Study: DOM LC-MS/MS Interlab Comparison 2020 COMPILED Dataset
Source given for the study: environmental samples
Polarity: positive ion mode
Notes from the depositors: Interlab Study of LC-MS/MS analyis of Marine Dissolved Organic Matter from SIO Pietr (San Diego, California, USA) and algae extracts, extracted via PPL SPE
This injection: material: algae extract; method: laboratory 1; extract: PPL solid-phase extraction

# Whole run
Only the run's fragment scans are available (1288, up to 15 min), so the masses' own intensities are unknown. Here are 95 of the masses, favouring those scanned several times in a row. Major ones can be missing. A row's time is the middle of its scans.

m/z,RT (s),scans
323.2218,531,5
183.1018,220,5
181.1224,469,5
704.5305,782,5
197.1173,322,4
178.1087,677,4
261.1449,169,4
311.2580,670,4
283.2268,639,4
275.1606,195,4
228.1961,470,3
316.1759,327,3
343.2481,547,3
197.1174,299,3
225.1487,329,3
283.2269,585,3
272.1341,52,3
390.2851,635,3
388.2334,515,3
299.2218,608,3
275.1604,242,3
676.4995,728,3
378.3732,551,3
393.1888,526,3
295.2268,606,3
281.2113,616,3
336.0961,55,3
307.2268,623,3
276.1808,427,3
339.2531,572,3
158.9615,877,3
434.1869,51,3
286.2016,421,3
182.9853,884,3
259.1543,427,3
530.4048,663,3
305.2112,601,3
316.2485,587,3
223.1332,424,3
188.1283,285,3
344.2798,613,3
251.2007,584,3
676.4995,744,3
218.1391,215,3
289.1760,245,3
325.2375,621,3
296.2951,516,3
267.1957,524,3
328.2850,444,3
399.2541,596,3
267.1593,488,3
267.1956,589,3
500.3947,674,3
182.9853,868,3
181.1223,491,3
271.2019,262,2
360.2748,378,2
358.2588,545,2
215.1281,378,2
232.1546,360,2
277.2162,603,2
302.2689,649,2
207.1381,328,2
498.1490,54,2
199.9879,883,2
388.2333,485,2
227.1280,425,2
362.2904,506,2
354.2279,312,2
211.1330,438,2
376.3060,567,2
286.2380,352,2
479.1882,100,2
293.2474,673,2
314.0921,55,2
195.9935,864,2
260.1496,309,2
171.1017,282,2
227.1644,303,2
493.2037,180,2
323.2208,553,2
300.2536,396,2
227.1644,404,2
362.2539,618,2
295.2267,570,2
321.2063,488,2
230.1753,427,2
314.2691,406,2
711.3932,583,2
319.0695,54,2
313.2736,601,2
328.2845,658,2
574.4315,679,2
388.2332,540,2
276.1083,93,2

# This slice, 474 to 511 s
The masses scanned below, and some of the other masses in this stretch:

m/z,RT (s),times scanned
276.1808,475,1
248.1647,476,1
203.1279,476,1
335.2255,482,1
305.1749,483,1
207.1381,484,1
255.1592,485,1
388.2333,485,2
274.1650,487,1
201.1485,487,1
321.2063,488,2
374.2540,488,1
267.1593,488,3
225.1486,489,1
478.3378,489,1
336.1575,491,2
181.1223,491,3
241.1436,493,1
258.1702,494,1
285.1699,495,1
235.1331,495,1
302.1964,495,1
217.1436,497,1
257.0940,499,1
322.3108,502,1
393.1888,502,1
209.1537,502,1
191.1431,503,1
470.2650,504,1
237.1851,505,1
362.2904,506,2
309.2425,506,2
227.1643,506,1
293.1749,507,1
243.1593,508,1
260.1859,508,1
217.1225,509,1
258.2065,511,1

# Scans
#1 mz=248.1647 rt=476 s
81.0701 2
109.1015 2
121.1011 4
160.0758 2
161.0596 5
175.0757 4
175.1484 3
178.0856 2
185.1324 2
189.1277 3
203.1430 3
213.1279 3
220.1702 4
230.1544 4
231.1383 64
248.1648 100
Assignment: Composition C15H22NO2+; not identified further. Confidence 1.00.
Assigned peaks:
m/z 161.0596 C10H9O2+ (C5H13N lost)
m/z 175.0757 C11H11O2+ (C4H11N lost)
m/z 175.1484 C13H19+ (C2H3NO2 lost)
m/z 189.1277 C13H17O+ (C2H5NO lost)
m/z 203.1430 C14H19O+ (CH3NO lost)
m/z 213.1279 C15H17O+ (H2O + NH3 lost)
m/z 220.1702 C14H22NO+ (CO lost)
m/z 230.1544 C15H20NO+ (H2O lost)
m/z 231.1383 C15H19O2+ (NH3 lost)
m/z 248.1648 precursor

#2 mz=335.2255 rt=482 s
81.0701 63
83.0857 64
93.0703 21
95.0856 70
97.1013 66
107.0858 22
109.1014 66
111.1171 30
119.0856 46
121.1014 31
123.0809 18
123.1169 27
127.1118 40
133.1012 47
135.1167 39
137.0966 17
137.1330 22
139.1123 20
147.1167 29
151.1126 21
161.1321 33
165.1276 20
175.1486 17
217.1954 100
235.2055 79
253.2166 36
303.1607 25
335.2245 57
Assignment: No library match. Formula candidates: C17H35O4S+, score 0.81. Top candidate: [M+H]+ of C17H34O4S. If C17H35O4S+: fragments: 253.2166 C16H29O2+, 235.2055 C16H27O+, 217.1954 C16H25+, 175.1486 C13H19+, 165.1276 C11H17O+, 161.1321 C12H17+, 151.1126 C10H15O+, 147.1167 C11H15+, 139.1123 C9H15O+, 137.1330 C10H17+, 137.0966 C9H13O+, 135.1167 C10H15+, 133.1012 C10H13+, 127.1118 C8H15O+, 123.1169 C9H15+, 123.0809 C8H11O+, 119.0856 C9H11+, 111.1171 C8H15+, 109.1014 C8H13+, 107.0858 C8H11+, 97.1013 C7H13+, 95.0856 C7H11+, 93.0703 C7H9+, 83.0857 C6H11+, 81.0701 C6H9+.

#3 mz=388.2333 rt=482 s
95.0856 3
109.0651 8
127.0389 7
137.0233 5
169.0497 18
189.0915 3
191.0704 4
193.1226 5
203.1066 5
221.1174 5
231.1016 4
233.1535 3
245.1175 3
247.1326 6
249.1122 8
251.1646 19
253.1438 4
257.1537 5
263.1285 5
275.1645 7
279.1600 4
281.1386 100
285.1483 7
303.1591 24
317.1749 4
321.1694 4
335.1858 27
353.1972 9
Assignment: C19H34NO7+; most likely C19H30O7 as [M+NH4]+. No structure assigned. Some main peaks are unassigned, so the spectrum may be mixed.

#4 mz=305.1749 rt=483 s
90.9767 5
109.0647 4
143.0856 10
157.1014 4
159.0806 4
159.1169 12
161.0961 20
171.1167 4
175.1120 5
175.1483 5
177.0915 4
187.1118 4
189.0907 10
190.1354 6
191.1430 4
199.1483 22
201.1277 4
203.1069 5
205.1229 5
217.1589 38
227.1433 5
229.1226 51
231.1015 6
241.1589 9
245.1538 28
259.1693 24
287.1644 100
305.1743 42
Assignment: C18H25O4+; most likely C18H24O4 as [M+H]+. No structure assigned. Confidence 0.84.
Assigned peaks:
m/z 143.0856 C11H11+
m/z 157.1014 C12H13+
m/z 159.0806 C11H11O+
m/z 159.1169 C12H15+
m/z 161.0961 C11H13O+
m/z 175.1120 C12H15O+
m/z 175.1483 C13H19+
m/z 187.1118 C13H15O+
m/z 189.0907 C12H13O2+
m/z 191.1430 C13H19O+
m/z 199.1483 C15H19+
m/z 203.1069 C13H15O2+
m/z 205.1229 C13H17O2+
m/z 217.1589 C15H21O+ (C3H4O3 lost)
m/z 227.1433 C16H19O+ (C2H6O3 lost)
m/z 229.1226 C15H17O2+ (C3H8O2 lost)
m/z 231.1015 C14H15O3+ (C4H10O lost)
m/z 241.1589 C17H21O+ (CH2O2 + H2O lost)
m/z 245.1538 C16H21O2+ (C2H4O2 lost)
m/z 259.1693 C17H23O2+ (CH2O2 lost)
m/z 287.1644 C18H23O3+ (H2O lost)
m/z 305.1743 precursor

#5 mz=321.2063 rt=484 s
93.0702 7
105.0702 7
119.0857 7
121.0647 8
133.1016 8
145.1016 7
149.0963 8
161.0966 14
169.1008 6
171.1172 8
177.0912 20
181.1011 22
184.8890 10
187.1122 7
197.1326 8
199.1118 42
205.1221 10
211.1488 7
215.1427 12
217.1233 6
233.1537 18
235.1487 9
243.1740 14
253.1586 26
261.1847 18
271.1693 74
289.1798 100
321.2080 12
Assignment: C19H29O4+; most likely C19H28O4 as [M+H]+. No structure assigned. Confidence 0.84. Likely class: Fatty Acyls.
Assigned peaks:
m/z 93.0702 C7H9+
m/z 105.0702 C8H9+
m/z 119.0857 C9H11+
m/z 121.0647 C8H9O+
m/z 133.1016 C10H13+
m/z 145.1016 C11H13+
m/z 149.0963 C10H13O+
m/z 161.0966 C11H13O+
m/z 169.1008 C13H13+
m/z 171.1172 C13H15+
m/z 177.0912 C11H13O2+
m/z 187.1122 C13H15O+
m/z 205.1221 C13H17O2+
m/z 211.1488 C16H19+
m/z 215.1427 C15H19O+
m/z 217.1233 C14H17O2+
m/z 233.1537 C15H21O2+ (C4H8O2 lost)
m/z 235.1487 C18H19+
m/z 243.1740 C17H23O+ (C2H6O3 lost)
m/z 253.1586 C18H21O+
m/z 261.1847 C17H25O2+ (C2H4O2 lost)
m/z 271.1693 C18H23O2+
m/z 289.1798 C18H25O3+ (CH4O lost)
m/z 321.2080 precursor

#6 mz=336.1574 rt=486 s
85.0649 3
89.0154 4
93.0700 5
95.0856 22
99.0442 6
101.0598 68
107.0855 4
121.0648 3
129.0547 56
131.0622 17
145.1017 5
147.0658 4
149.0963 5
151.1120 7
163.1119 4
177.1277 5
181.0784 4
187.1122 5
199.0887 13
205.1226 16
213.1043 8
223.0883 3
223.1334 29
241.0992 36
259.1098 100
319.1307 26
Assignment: C15H27ClNO5+; most likely C15H23ClO5 as [M+NH4]+. No structure assigned. Confidence 0.79.
Assigned peaks:
m/z 93.0700 C7H9+
m/z 95.0856 C7H11+
m/z 99.0442 C5H7O2+
m/z 101.0598 C5H9O2+
m/z 107.0855 C8H11+
m/z 129.0547 C6H9O3+
m/z 131.0622 C7H12Cl+
m/z 145.1017 C11H13+
m/z 149.0963 C10H13O+
m/z 151.1120 C10H15O+
m/z 177.1277 C12H17O+
m/z 187.1122 C13H15O+
m/z 199.0887 C11H16ClO+
m/z 205.1226 C13H17O2+
m/z 213.1043 C12H18ClO+
m/z 223.1334 C13H19O3+
m/z 241.0992 C13H18ClO2+
m/z 259.1098 C13H20ClO3+ (C2H7NO2 lost)
m/z 319.1307 C15H24ClO5+ (NH3 lost)

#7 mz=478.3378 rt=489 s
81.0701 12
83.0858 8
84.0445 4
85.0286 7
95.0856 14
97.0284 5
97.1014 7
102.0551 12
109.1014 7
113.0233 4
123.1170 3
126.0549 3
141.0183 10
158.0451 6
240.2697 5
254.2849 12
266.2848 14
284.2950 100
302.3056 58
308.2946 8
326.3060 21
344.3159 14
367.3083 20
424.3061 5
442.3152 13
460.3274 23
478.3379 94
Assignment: Composition C24H48NO8+; not identified further. Confidence 0.96.
Assigned peaks:
m/z 81.0701 C6H9+
m/z 83.0858 C6H11+
m/z 85.0286 C4H5O2+
m/z 95.0856 C7H11+
m/z 97.0284 C5H5O2+
m/z 97.1014 C7H13+
m/z 102.0551 C4H8NO2+
m/z 109.1014 C8H13+
m/z 113.0233 C5H5O3+
m/z 141.0183 C6H5O4+
m/z 158.0451 C6H8NO4+
m/z 240.2697 C16H34N+
m/z 254.2849 C17H36N+
m/z 266.2848 C18H36N+
m/z 284.2950 C18H38NO+
m/z 302.3056 C18H40NO2+
m/z 308.2946 C20H38NO+
m/z 326.3060 C20H40NO2+
m/z 344.3159 C20H42NO3+
m/z 424.3061 C24H42NO5+ (3 H2O lost)
m/z 442.3152 C24H44NO6+ (2 H2O lost)
m/z 460.3274 C24H46NO7+ (H2O lost)
m/z 478.3379 precursor

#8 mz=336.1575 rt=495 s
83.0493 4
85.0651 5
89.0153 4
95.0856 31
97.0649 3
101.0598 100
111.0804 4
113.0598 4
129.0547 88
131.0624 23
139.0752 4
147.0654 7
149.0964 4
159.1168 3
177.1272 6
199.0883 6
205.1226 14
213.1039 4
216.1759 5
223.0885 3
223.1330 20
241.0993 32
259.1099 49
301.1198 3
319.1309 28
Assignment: C15H27ClNO5+; most likely C15H23ClO5 as [M+NH4]+. No structure assigned. Confidence 0.79.
Assigned peaks:
m/z 83.0493 C5H7O+
m/z 85.0651 C5H9O+
m/z 89.0153 C4H6Cl+
m/z 95.0856 C7H11+
m/z 101.0598 C5H9O2+
m/z 111.0804 C7H11O+
m/z 129.0547 C6H9O3+
m/z 131.0624 C7H12Cl+
m/z 147.0654 C6H11O4+
m/z 149.0964 C10H13O+
m/z 177.1272 C12H17O+
m/z 199.0883 C11H16ClO+
m/z 205.1226 C13H17O2+
m/z 213.1039 C12H18ClO+
m/z 223.1330 C13H19O3+
m/z 241.0993 C13H18ClO2+
m/z 259.1099 C13H20ClO3+ (C2H7NO2 lost)
m/z 319.1309 C15H24ClO5+ (NH3 lost)

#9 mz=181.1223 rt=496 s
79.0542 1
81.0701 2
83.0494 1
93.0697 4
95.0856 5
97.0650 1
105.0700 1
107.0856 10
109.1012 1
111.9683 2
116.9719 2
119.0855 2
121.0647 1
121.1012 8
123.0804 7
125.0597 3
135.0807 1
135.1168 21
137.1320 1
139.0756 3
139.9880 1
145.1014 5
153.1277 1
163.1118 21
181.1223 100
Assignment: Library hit: Dihydroactinidiolide; C11H16O2; [M+H]+; O=C1C=C2C(C)(C)CCCC2(C)O1.
Assigned peaks:
m/z 79.0542 C6H7+
m/z 81.0701 C6H9+
m/z 93.0697 C7H9+ (C4H8O2 lost)
m/z 95.0856 C7H11+ (C4H6O2 lost)
m/z 97.0650 C6H9O+ (C5H8O lost)
m/z 105.0700 C8H9+ (C3H8O2 lost)
m/z 107.0856 C8H11+ (C3H6O2 lost)
m/z 109.1012 C8H13+ (C3H4O2 lost)
m/z 119.0855 C9H11+ (C2H6O2 lost)
m/z 121.0647 C8H9O+ (C3H8O lost)
m/z 123.0804 C8H11O+ (C3H6O lost)
m/z 125.0597 C7H9O2+ (C4H8 lost)
m/z 135.1168 C10H15+ (CH2O2 lost)
m/z 137.1320 C10H17+ (CO2 lost)
m/z 139.0756 C8H11O2+ (C3H6 lost)
m/z 145.1014 C11H13+ (2 H2O lost)
m/z 153.1277 C10H17O+ (CO lost)
m/z 163.1118 C11H15O+ (H2O lost)
m/z 181.1223 precursor

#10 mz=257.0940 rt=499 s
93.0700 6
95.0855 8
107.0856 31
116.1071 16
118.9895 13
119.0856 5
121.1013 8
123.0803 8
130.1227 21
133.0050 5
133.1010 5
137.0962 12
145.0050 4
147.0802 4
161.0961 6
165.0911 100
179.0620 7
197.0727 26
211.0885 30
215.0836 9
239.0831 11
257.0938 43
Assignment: Composition C13H18ClO3+; not identified further. Confidence 0.94.
Assigned peaks:
m/z 93.0700 C7H9+
m/z 95.0855 C7H11+
m/z 107.0856 C8H11+
m/z 118.9895 C4H4ClO2+
m/z 119.0856 C9H11+
m/z 123.0803 C8H11O+
m/z 133.0050 C5H6ClO2+
m/z 133.1010 C10H13+
m/z 137.0962 C9H13O+
m/z 145.0050 C6H6ClO2+
m/z 161.0961 C11H13O+ (C2H5ClO2 lost)
m/z 165.0911 C10H13O2+ (C3H5ClO lost)
m/z 179.0620 C11H12Cl+ (C2H6O3 lost)
m/z 197.0727 C11H14ClO+ (C2H4O2 lost)
m/z 211.0885 C12H16ClO+ (CH2O2 lost)
m/z 215.0836 C11H16ClO2+ (C2H2O lost)
m/z 239.0831 C13H16ClO2+ (H2O lost)
m/z 257.0938 precursor

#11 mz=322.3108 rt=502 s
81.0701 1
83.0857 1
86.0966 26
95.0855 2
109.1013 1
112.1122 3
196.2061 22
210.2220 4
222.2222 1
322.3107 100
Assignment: Best ion formula, uncertain: C21H40NO+. Confidence 0.82.
Assigned peaks:
m/z 81.0701 C6H9+
m/z 83.0857 C6H11+
m/z 86.0966 C5H12N+
m/z 95.0855 C7H11+
m/z 112.1122 C7H14N+
m/z 196.2061 C13H26N+
m/z 210.2220 C14H28N+
m/z 222.2222 C15H28N+
m/z 322.3107 precursor

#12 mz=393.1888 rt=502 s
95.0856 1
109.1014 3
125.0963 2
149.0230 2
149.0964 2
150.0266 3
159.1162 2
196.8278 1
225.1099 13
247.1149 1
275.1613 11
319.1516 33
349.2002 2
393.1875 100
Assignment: C19H30NaO7+; most likely C19H30O7 as [M+Na]+. No structure assigned. Confidence 0.95.
Assigned peaks:
m/z 95.0856 C7H11+
m/z 109.1014 C8H13+
m/z 125.0963 C8H13O+
m/z 149.0230 C8H5O3+
m/z 149.0964 C10H13O+
m/z 159.1162 C12H15+
m/z 225.1099 C10H18NaO4+
m/z 247.1149 C9H20NaO6+
m/z 275.1613 C15H24NaO3+
m/z 319.1516 C16H24NaO5+ (C3H6O2 lost)
m/z 349.2002 C18H30NaO5+ (CO2 lost)
m/z 393.1875 precursor

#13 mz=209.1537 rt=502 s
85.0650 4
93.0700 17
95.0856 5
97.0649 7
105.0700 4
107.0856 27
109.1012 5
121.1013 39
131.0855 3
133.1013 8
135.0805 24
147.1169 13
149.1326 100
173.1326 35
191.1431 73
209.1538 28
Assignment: Composition C13H21O2+; not identified further. Confidence 1.00.
Assigned peaks:
m/z 85.0650 C5H9O+
m/z 93.0700 C7H9+
m/z 95.0856 C7H11+
m/z 97.0649 C6H9O+
m/z 107.0856 C8H11+
m/z 109.1012 C8H13+
m/z 133.1013 C10H13+ (C3H8O2 lost)
m/z 135.0805 C9H11O+ (C4H10O lost)
m/z 147.1169 C11H15+ (C2H6O2 lost)
m/z 149.1326 C11H17+ (C2H4O2 lost)
m/z 173.1326 C13H17+ (2 H2O lost)
m/z 191.1431 C13H19O+ (H2O lost)
m/z 209.1538 precursor

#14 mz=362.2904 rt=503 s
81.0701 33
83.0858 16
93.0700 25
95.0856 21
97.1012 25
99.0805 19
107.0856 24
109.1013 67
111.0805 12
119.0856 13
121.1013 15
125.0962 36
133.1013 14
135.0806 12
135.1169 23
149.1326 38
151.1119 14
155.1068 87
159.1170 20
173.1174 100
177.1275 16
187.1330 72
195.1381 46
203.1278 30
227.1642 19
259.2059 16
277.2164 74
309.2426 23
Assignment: C19H40NO5+; most likely C19H36O5 as [M+NH4]+. No structure assigned. Confidence 0.96. Likely class: Fatty Acyls.
Assigned peaks:
m/z 81.0701 C6H9+
m/z 83.0858 C6H11+
m/z 93.0700 C7H9+
m/z 95.0856 C7H11+
m/z 97.1012 C7H13+
m/z 99.0805 C6H11O+
m/z 107.0856 C8H11+
m/z 109.1013 C8H13+
m/z 111.0805 C7H11O+
m/z 119.0856 C9H11+
m/z 125.0962 C8H13O+
m/z 133.1013 C10H13+
m/z 135.0806 C9H11O+
m/z 135.1169 C10H15+
m/z 149.1326 C11H17+
m/z 151.1119 C10H15O+
m/z 155.1068 C9H15O2+
m/z 159.1170 C12H15+
m/z 173.1174 C9H17O3+
m/z 177.1275 C12H17O+
m/z 187.1330 C10H19O3+
m/z 195.1381 C12H19O2+
m/z 203.1278 C10H19O4+
m/z 259.2059 C18H27O+
m/z 277.2164 C18H29O2+
m/z 309.2426 C19H33O3+ (2 H2O + NH3 lost)

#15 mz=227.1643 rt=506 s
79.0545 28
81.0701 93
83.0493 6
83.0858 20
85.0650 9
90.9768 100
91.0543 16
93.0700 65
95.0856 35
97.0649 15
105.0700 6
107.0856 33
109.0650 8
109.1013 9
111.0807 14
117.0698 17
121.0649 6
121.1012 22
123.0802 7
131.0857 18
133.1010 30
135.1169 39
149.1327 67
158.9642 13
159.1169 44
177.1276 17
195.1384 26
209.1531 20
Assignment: Composition C13H23O3+; not identified further. Confidence 1.00.
Assigned peaks:
m/z 79.0545 C6H7+
m/z 81.0701 C6H9+
m/z 83.0493 C5H7O+
m/z 83.0858 C6H11+
m/z 85.0650 C5H9O+
m/z 91.0543 C7H7+
m/z 93.0700 C7H9+
m/z 95.0856 C7H11+
m/z 97.0649 C6H9O+
m/z 105.0700 C8H9+
m/z 107.0856 C8H11+
m/z 109.0650 C7H9O+
m/z 109.1013 C8H13+
m/z 111.0807 C7H11O+
m/z 117.0698 C9H9+
m/z 121.0649 C8H9O+
m/z 123.0802 C8H11O+
m/z 131.0857 C10H11+
m/z 133.1010 C10H13+
m/z 135.1169 C10H15+ (C3H8O3 lost)
m/z 149.1327 C11H17+ (C2H6O3 lost)
m/z 159.1169 C12H15+
m/z 177.1276 C12H17O+
m/z 195.1384 C12H19O2+ (CH4O lost)
m/z 209.1531 C13H21O2+ (H2O lost)

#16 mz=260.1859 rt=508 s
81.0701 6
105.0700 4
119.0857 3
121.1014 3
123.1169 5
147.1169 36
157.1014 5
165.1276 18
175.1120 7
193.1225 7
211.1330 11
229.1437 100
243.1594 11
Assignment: Composition C13H26NO4+; not identified further. Confidence 1.00.
Assigned peaks:
m/z 81.0701 C6H9+
m/z 105.0700 C8H9+
m/z 123.1169 C9H15+
m/z 147.1169 C11H15+
m/z 157.1014 C12H13+
m/z 165.1276 C11H17O+
m/z 175.1120 C12H15O+
m/z 193.1225 C12H17O2+
m/z 211.1330 C12H19O3+
m/z 229.1437 C12H21O4+ (CH5N lost)
m/z 243.1594 C13H23O4+ (NH3 lost)

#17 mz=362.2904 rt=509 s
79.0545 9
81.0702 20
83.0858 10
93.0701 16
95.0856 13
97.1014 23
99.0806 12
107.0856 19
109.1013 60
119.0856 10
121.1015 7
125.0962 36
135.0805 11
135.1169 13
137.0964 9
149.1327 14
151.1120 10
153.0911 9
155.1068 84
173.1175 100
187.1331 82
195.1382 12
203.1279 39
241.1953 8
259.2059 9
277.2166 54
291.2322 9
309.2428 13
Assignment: C19H40NO5+; most likely C19H36O5 as [M+NH4]+. No structure assigned. Confidence 0.95. Likely class: Fatty Acyls.
Assigned peaks:
m/z 79.0545 C6H7+
m/z 81.0702 C6H9+
m/z 83.0858 C6H11+
m/z 93.0701 C7H9+
m/z 95.0856 C7H11+
m/z 97.1014 C7H13+
m/z 99.0806 C6H11O+
m/z 107.0856 C8H11+
m/z 109.1013 C8H13+
m/z 119.0856 C9H11+
m/z 125.0962 C8H13O+
m/z 135.0805 C9H11O+
m/z 135.1169 C10H15+
m/z 137.0964 C9H13O+
m/z 149.1327 C11H17+
m/z 151.1120 C10H15O+
m/z 153.0911 C9H13O2+
m/z 155.1068 C9H15O2+
m/z 173.1175 C9H17O3+
m/z 187.1331 C10H19O3+
m/z 195.1382 C12H19O2+
m/z 203.1279 C10H19O4+
m/z 259.2059 C18H27O+
m/z 277.2166 C18H29O2+
m/z 291.2322 C19H31O2+
m/z 309.2428 C19H33O3+ (2 H2O + NH3 lost)

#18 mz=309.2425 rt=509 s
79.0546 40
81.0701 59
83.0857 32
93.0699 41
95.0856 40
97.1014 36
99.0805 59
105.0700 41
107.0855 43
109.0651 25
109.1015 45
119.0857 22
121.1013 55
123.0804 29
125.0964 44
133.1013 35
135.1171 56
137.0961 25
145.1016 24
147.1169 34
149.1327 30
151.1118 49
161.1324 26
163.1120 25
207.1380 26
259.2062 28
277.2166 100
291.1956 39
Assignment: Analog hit: FA 18:3;O | [M+H]+ | delta +14.0157 | +CH2. So [M+H]+ of C19H32O3. The scaffold is a hypothesis.
Assigned peaks:
m/z 79.0546 C6H7+
m/z 81.0701 C6H9+
m/z 83.0857 C6H11+
m/z 93.0699 C7H9+
m/z 95.0856 C7H11+
m/z 97.1014 C7H13+
m/z 99.0805 C6H11O+
m/z 105.0700 C8H9+
m/z 107.0855 C8H11+
m/z 109.0651 C7H9O+
m/z 109.1015 C8H13+
m/z 119.0857 C9H11+
m/z 123.0804 C8H11O+
m/z 125.0964 C8H13O+
m/z 133.1013 C10H13+
m/z 135.1171 C10H15+
m/z 137.0961 C9H13O+
m/z 145.1016 C11H13+
m/z 147.1169 C11H15+
m/z 149.1327 C11H17+
m/z 151.1118 C10H15O+
m/z 161.1324 C12H17+
m/z 259.2062 C18H27O+
m/z 277.2166 C18H29O2+ (CH4O lost)

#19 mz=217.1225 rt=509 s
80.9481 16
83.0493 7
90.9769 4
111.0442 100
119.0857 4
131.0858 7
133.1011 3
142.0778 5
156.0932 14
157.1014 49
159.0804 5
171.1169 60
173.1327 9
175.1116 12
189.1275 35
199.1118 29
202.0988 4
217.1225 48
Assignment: Composition C14H17O2+; not identified further. Confidence 1.00.
Assigned peaks:
m/z 83.0493 C5H7O+
m/z 111.0442 C6H7O2+
m/z 131.0858 C10H11+ (C4H6O2 lost)
m/z 156.0932 C12H12+•
m/z 157.1014 C12H13+ (C2H4O2 lost)
m/z 159.0804 C11H11O+ (C3H6O lost)
m/z 171.1169 C13H15+ (CH2O2 lost)
m/z 173.1327 C13H17+ (CO2 lost)
m/z 175.1116 C12H15O+ (C2H2O lost)
m/z 189.1275 C13H17O+ (CO lost)
m/z 199.1118 C14H15O+ (H2O lost)
m/z 217.1225 precursor

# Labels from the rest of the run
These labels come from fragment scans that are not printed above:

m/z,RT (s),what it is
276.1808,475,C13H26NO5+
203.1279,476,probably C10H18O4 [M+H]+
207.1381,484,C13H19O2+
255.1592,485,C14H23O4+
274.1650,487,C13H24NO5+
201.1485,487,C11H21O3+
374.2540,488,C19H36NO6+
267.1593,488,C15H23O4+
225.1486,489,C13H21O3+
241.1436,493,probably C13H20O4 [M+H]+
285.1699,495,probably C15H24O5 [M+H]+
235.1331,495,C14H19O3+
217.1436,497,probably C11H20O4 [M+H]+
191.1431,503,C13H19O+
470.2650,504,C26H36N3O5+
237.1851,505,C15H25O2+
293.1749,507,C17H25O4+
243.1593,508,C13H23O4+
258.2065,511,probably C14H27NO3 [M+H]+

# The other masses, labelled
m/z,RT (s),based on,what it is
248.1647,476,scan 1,C15H22NO2+
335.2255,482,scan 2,unassigned
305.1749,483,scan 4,probably C18H24O4 [M+H]+
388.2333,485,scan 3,probably C19H30O7 [M+NH4]+ (the spectrum may be mixed)
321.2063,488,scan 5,probably C19H28O4 [M+H]+
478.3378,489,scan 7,C24H48NO8+
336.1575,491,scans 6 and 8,probably C15H23ClO5 [M+NH4]+
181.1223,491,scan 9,"putatively Dihydroactinidiolide, C11H16O2 [M+H]+"
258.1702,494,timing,probably [M+NH4]+ of the molecule that gives 241.1436 (C13H20O4)
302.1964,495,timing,probably [M+NH4]+ of the molecule that gives 285.1699 (C15H24O5)
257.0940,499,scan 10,C13H18ClO3+
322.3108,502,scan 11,tentatively C21H40NO+
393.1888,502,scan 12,probably C19H30O7 [M+Na]+
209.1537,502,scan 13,C13H21O2+
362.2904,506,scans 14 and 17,probably C19H36O5 [M+NH4]+
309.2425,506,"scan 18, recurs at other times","probably C19H32O3 [M+H]+ (perhaps background, or a peak's tail)"
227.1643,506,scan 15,C13H23O3+
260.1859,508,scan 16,C13H26NO4+
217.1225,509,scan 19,C14H17O2+

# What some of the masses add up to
- At 493 s, 2 masses probably come from one molecule, C13H20O4: 241.1436 [M+H]+ and 258.1702 [M+NH4]+.
- At 495 s, 2 masses probably come from one molecule, C15H24O5: 285.1699 [M+H]+ and 302.1964 [M+NH4]+.